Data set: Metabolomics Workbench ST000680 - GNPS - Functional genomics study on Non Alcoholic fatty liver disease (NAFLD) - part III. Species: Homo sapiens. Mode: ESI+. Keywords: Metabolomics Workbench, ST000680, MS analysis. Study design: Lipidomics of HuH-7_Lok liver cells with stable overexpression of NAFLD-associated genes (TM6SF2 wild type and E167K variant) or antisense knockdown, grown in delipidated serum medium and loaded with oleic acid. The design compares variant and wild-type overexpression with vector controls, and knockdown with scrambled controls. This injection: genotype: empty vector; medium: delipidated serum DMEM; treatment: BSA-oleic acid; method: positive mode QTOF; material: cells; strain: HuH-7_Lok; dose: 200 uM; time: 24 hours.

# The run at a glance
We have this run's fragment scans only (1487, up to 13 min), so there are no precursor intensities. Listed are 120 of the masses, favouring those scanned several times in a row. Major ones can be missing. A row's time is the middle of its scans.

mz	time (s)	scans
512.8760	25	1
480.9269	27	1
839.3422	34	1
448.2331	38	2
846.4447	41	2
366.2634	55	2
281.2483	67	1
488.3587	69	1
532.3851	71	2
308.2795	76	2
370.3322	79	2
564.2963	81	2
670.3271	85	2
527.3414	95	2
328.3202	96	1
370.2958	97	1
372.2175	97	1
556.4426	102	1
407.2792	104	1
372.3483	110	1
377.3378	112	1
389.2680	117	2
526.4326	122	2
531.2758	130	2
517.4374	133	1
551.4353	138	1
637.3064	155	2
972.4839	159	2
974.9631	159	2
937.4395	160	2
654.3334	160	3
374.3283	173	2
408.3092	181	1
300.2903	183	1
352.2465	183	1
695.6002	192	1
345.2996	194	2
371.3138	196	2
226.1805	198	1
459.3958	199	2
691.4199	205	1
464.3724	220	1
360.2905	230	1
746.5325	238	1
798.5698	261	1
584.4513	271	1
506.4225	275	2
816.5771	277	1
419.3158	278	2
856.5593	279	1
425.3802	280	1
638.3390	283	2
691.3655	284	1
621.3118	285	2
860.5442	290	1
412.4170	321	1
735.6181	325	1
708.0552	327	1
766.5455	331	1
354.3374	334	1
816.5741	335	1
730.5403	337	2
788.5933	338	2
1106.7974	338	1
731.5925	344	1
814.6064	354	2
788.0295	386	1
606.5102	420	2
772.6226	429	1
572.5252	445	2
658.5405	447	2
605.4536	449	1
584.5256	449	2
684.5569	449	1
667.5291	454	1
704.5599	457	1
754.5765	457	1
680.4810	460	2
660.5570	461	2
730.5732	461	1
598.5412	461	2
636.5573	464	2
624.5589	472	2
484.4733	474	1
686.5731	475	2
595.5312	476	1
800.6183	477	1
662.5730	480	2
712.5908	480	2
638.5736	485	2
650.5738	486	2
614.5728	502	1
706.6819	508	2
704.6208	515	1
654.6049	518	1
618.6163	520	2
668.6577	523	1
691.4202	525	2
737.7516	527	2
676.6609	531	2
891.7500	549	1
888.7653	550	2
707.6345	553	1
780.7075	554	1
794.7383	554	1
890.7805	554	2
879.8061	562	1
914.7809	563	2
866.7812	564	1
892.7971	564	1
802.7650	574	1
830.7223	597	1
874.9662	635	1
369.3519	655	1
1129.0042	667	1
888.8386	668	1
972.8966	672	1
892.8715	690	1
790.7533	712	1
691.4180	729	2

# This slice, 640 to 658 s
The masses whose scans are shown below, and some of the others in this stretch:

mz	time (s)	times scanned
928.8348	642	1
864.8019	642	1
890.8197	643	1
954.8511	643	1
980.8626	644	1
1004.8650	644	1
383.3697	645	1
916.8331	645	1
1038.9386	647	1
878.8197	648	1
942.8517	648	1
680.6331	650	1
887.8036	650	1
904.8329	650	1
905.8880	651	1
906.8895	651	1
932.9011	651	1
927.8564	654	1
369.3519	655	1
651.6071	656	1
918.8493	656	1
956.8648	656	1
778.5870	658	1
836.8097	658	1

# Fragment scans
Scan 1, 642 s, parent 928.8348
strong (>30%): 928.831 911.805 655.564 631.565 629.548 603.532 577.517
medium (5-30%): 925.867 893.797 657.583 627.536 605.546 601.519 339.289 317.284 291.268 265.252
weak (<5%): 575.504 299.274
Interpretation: [M+NH4]+ of TG 56:4, C59H106O6 (rule-based lipid annotation). Only the total of carbons and double bonds is known.
Assigned peaks:
- 265.252 C18H33O+
- 291.268 C20H35O+
- 299.274 C22H35+
- 317.284 C22H37O+
- 339.289 C21H39O3+
- 575.504 C37H67O4+
- 577.517 C37H69O4+
- 601.519 C39H69O4+
- 603.532 C39H71O4+
- 627.536 C41H71O4+
- 629.548 C41H73O4+
- 631.565 C41H75O4+
- 655.564 C43H75O4+
- 657.583 C43H77O4+
- 893.797 C59H105O5+ loss of H2O + NH3
- 911.805 C59H107O6+ loss of NH3
- 928.831 C59H110NO6+ precursor

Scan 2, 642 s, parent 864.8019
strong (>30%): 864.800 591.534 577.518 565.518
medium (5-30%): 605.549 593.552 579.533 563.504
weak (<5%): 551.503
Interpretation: Level 3: TG 51:1 | C54H102O6 | [M+NH4]+.
Assigned peaks:
- 551.503 C35H67O4+
- 563.504 C36H67O4+
- 565.518 C36H69O4+
- 577.518 C37H69O4+
- 579.533 C37H71O4+
- 591.534 C38H71O4+
- 593.552 C38H73O4+
- 605.549 C39H73O4+
- 864.800 C54H106NO6+ precursor

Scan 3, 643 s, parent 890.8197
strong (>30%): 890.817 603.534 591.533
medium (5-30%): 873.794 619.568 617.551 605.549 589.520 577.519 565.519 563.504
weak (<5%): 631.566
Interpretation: Lipid: TG 53:2 (C56H104O6, [M+NH4]+).
Assigned peaks:
- 563.504 C36H67O4+
- 565.519 C36H69O4+
- 577.519 C37H69O4+
- 589.520 C38H69O4+
- 591.533 C38H71O4+
- 603.534 C39H71O4+
- 605.549 C39H73O4+
- 617.551 C40H73O4+
- 619.568 C40H75O4+
- 631.566 C41H75O4+
- 873.794 C56H105O6+ loss of NH3
- 890.817 C56H108NO6+ precursor

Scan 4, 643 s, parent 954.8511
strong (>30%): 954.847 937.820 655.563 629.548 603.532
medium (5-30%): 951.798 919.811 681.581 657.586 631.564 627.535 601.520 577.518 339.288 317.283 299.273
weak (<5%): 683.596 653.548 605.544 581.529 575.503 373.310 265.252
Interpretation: Level 3: TG 58:5 | C61H108O6 | [M+NH4]+. Sum composition; the individual chains are not resolved.
Assigned peaks:
- 265.252 C18H33O+
- 299.273 C22H35+
- 317.283 C22H37O+
- 339.288 C21H39O3+
- 373.310 C25H41O2+
- 575.503 C37H67O4+
- 577.518 C37H69O4+
- 581.529 C40H69O2+
- 601.520 C39H69O4+
- 603.532 C39H71O4+
- 627.535 C41H71O4+
- 629.548 C41H73O4+
- 631.564 C41H75O4+
- 653.548 C43H73O4+
- 655.563 C43H75O4+
- 681.581 C45H77O4+
- 683.596 C45H79O4+
- 919.811 C61H107O5+ loss of H2O + NH3
- 937.820 C61H109O6+ loss of NH3
- 954.847 C61H112NO6+ precursor

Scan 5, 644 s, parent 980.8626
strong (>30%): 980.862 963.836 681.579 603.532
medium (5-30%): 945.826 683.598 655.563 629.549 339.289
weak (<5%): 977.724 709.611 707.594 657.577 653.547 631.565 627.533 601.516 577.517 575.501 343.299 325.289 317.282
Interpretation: Level 3: TG 60:6 | C63H110O6 | [M+NH4]+.
Assigned peaks:
- 317.282 C22H37O+
- 325.289 C24H37+
- 339.289 C21H39O3+
- 343.299 C24H39O+
- 575.501 C37H67O4+
- 577.517 C37H69O4+
- 601.516 C39H69O4+
- 603.532 C39H71O4+
- 627.533 C41H71O4+
- 629.549 C41H73O4+
- 631.565 C41H75O4+
- 653.547 C43H73O4+
- 655.563 C43H75O4+
- 681.579 C45H77O4+
- 683.598 C45H79O4+
- 707.594 C47H79O4+
- 709.611 C47H81O4+
- 945.826 C63H109O5+ loss of H2O + NH3
- 963.836 C63H111O6+ loss of NH3
- 980.862 C63H114NO6+ precursor

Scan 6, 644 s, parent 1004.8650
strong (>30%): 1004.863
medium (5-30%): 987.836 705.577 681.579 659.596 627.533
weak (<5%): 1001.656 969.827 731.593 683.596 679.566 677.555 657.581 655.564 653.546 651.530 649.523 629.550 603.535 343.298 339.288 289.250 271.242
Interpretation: Lipid: TG 62:8 (C65H110O6, [M+NH4]+). Sum composition; the individual chains are not resolved.
Assigned peaks:
- 271.242 C20H31+
- 339.288 C21H39O3+
- 343.298 C24H39O+
- 603.535 C39H71O4+
- 627.533 C41H71O4+
- 629.550 C41H73O4+
- 649.523 C43H69O4+
- 651.530 C43H71O4+
- 653.546 C43H73O4+
- 655.564 C43H75O4+
- 657.581 C43H77O4+
- 659.596 C43H79O4+
- 679.566 C45H75O4+
- 681.579 C45H77O4+
- 683.596 C45H79O4+
- 731.593 C49H79O4+
- 969.827 C65H109O5+ loss of H2O + NH3
- 987.836 C65H111O6+ loss of NH3
- 1004.863 C65H114NO6+ precursor

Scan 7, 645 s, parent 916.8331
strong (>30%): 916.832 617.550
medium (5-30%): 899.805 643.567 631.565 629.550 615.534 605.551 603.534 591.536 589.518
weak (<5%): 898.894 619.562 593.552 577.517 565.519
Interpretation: triacylglycerol; TG 55:3; C58H106O6; [M+NH4]+.
Assigned peaks:
- 565.519 C36H69O4+
- 577.517 C37H69O4+
- 589.518 C38H69O4+
- 591.536 C38H71O4+
- 593.552 C38H73O4+
- 603.534 C39H71O4+
- 605.551 C39H73O4+
- 615.534 C40H71O4+
- 617.550 C40H73O4+
- 619.562 C40H75O4+
- 629.550 C41H73O4+
- 631.565 C41H75O4+
- 643.567 C42H75O4+
- 899.805 C58H107O6+ loss of NH3
- 916.832 C58H110NO6+ precursor

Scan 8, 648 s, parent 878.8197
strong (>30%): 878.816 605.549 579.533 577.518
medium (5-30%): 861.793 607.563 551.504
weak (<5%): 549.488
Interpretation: triacylglycerol; TG 52:1; C55H104O6; [M+NH4]+. Sum composition; the individual chains are not resolved.
Assigned peaks:
- 549.488 C35H65O4+
- 551.504 C35H67O4+
- 577.518 C37H69O4+
- 579.533 C37H71O4+
- 605.549 C39H73O4+
- 607.563 C39H75O4+
- 861.793 C55H105O6+ loss of NH3
- 878.816 C55H108NO6+ precursor

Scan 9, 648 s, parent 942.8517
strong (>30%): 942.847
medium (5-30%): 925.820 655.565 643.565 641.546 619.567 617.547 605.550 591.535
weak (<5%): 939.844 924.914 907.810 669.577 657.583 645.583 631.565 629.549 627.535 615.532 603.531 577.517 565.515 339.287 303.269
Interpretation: Level 3: TG 57:4 | C60H108O6 | [M+NH4]+.
Assigned peaks:
- 303.269 C21H35O+
- 339.287 C21H39O3+
- 565.515 C36H69O4+
- 577.517 C37H69O4+
- 591.535 C38H71O4+
- 603.531 C39H71O4+
- 605.550 C39H73O4+
- 615.532 C40H71O4+
- 617.547 C40H73O4+
- 619.567 C40H75O4+
- 627.535 C41H71O4+
- 629.549 C41H73O4+
- 631.565 C41H75O4+
- 641.546 C42H73O4+
- 643.565 C42H75O4+
- 645.583 C42H77O4+
- 655.565 C43H75O4+
- 657.583 C43H77O4+
- 907.810 C60H107O5+ loss of H2O + NH3
- 925.820 C60H109O6+ loss of NH3
- 942.847 C60H112NO6+ precursor

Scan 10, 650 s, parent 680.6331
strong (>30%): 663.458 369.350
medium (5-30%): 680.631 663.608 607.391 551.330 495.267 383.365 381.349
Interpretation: cholesteryl ester; CE 19:2; C46H78O2; [M+NH4]+. The chain is known only by its carbons and double bonds.
Assigned peaks:
- 369.350 C27H45+
- 381.349 C28H45+
- 383.365 C28H47+
- 663.608 C46H79O2+ loss of NH3
- 680.631 C46H82NO2+ precursor

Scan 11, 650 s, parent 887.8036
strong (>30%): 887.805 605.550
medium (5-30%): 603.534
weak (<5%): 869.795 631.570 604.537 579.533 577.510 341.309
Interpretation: Ion C57H107O6+, likely [M+H]+ of C57H106O6; structure open. Confidence 0.95. Class: Glycerolipids.
Assigned peaks:
- 579.533 C37H71O4+
- 603.534 C39H71O4+
- 605.550 C39H73O4+
- 869.795 C57H105O5+ loss of H2O
- 887.805 C57H107O6+ precursor

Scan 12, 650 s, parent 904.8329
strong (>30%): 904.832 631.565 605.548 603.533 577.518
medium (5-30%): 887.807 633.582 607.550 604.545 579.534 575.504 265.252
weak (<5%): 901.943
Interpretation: Comes out with scan 11, and the two masses fit one molecule, C57H106O6, as [M+H]+ there and [M+NH4]+ here. Level 3: TG 54:2 | C57H106O6 | [M+NH4]+. Sum composition; the individual chains are not resolved.
Assigned peaks:
- 265.252 C18H33O+
- 575.504 C37H67O4+
- 577.518 C37H69O4+
- 579.534 C37H71O4+
- 603.533 C39H71O4+
- 605.548 C39H73O4+
- 631.565 C41H75O4+
- 633.582 C41H77O4+
- 887.807 C57H107O6+ loss of NH3
- 904.832 C57H110NO6+ precursor

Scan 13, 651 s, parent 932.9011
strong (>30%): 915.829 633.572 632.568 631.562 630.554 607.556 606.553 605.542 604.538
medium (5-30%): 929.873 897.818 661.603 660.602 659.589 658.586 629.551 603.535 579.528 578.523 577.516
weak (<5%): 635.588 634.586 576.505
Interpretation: Best ion formula, uncertain: C60H118NO5+. Another ion of the same compound would help confirm this.

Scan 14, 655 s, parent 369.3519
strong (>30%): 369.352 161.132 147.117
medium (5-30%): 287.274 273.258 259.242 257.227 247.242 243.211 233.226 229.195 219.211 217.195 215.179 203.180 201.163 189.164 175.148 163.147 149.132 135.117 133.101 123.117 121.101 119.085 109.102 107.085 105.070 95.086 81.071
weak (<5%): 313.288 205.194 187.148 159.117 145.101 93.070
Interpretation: The ion is C27H45+. Confidence 1.00.
Assigned peaks:
- 93.070 C7H9+
- 95.086 C7H11+
- 105.070 C8H9+
- 107.085 C8H11+
- 109.102 C8H13+
- 119.085 C9H11+
- 121.101 C9H13+
- 123.117 C9H15+
- 133.101 C10H13+
- 135.117 C10H15+
- 145.101 C11H13+
- 147.117 C11H15+
- 149.132 C11H17+
- 159.117 C12H15+
- 161.132 C12H17+
- 163.147 C12H19+
- 175.148 C13H19+
- 187.148 C14H19+
- 189.164 C14H21+
- 201.163 C15H21+
- 203.180 C15H23+
- 205.194 C15H25+
- 215.179 C16H23+
- 217.195 C16H25+
- 219.211 C16H27+
- 229.195 C17H25+
- 233.226 C17H29+
- 243.211 C18H27+
- 247.242 C18H31+
- 257.227 C19H29+
- 259.242 C19H31+
- 273.258 C20H33+ loss of C7H12
- 287.274 C21H35+ loss of C6H10
- 313.288 C23H37+ loss of C4H8
- 369.352 C27H45+ precursor

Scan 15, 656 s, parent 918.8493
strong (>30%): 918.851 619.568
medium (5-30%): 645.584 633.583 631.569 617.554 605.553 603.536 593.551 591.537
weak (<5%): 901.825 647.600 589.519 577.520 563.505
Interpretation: triacylglycerol; TG 55:2; C58H108O6; [M+NH4]+.
Assigned peaks:
- 563.505 C36H67O4+
- 577.520 C37H69O4+
- 589.519 C38H69O4+
- 591.537 C38H71O4+
- 593.551 C38H73O4+
- 603.536 C39H71O4+
- 605.553 C39H73O4+
- 617.554 C40H73O4+
- 619.568 C40H75O4+
- 631.569 C41H75O4+
- 633.583 C41H77O4+
- 645.584 C42H77O4+
- 647.600 C42H79O4+
- 901.825 C58H109O6+ loss of NH3
- 918.851 C58H112NO6+ precursor

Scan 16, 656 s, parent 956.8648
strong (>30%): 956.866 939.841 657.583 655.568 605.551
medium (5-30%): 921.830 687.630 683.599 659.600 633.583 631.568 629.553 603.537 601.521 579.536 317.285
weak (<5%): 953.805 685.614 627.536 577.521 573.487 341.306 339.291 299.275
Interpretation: Lipid: TG 58:4 (C61H110O6, [M+NH4]+). Sum composition; the individual chains are not resolved.
Assigned peaks:
- 299.275 C22H35+
- 317.285 C22H37O+
- 341.306 C21H41O3+
- 573.487 C37H65O4+
- 577.521 C37H69O4+
- 579.536 C37H71O4+
- 601.521 C39H69O4+
- 603.537 C39H71O4+
- 605.551 C39H73O4+
- 627.536 C41H71O4+
- 629.553 C41H73O4+
- 631.568 C41H75O4+
- 633.583 C41H77O4+
- 655.568 C43H75O4+
- 657.583 C43H77O4+
- 659.600 C43H79O4+
- 683.599 C45H79O4+
- 685.614 C45H81O4+
- 687.630 C45H83O4+
- 921.830 C61H109O5+ loss of H2O + NH3
- 939.841 C61H111O6+ loss of NH3
- 956.866 C61H114NO6+ precursor

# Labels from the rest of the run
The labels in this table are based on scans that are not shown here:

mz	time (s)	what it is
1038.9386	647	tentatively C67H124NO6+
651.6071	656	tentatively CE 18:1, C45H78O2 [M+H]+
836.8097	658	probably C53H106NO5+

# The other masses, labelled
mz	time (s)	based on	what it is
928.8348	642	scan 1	TG 56:4, C59H106O6 [M+NH4]+
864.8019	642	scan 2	TG 51:1, C54H102O6 [M+NH4]+
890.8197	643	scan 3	TG 53:2, C56H104O6 [M+NH4]+
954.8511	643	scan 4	TG 58:5, C61H108O6 [M+NH4]+
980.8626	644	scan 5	TG 60:6, C63H110O6 [M+NH4]+
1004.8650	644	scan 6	TG 62:8, C65H110O6 [M+NH4]+
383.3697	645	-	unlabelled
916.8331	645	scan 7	TG 55:3, C58H106O6 [M+NH4]+
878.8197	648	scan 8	TG 52:1, C55H104O6 [M+NH4]+
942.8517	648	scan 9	TG 57:4, C60H108O6 [M+NH4]+
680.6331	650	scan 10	CE 19:2, C46H78O2 [M+NH4]+
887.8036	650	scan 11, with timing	probably [M+H]+ of the molecule that gives 904.8329 (TG 54:2)
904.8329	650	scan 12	TG 54:2, C57H106O6 [M+NH4]+
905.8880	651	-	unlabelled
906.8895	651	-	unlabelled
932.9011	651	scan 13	tentatively C60H118NO5+
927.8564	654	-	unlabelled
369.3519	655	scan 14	C27H45+
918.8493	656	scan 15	TG 55:2, C58H108O6 [M+NH4]+
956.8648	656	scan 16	TG 58:4, C61H110O6 [M+NH4]+
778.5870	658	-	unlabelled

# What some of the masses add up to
- At 650 s, 2 masses probably come from one molecule, TG 54:2 (C57H106O6): 904.8329 [M+NH4]+ and 887.8036 [M+H]+.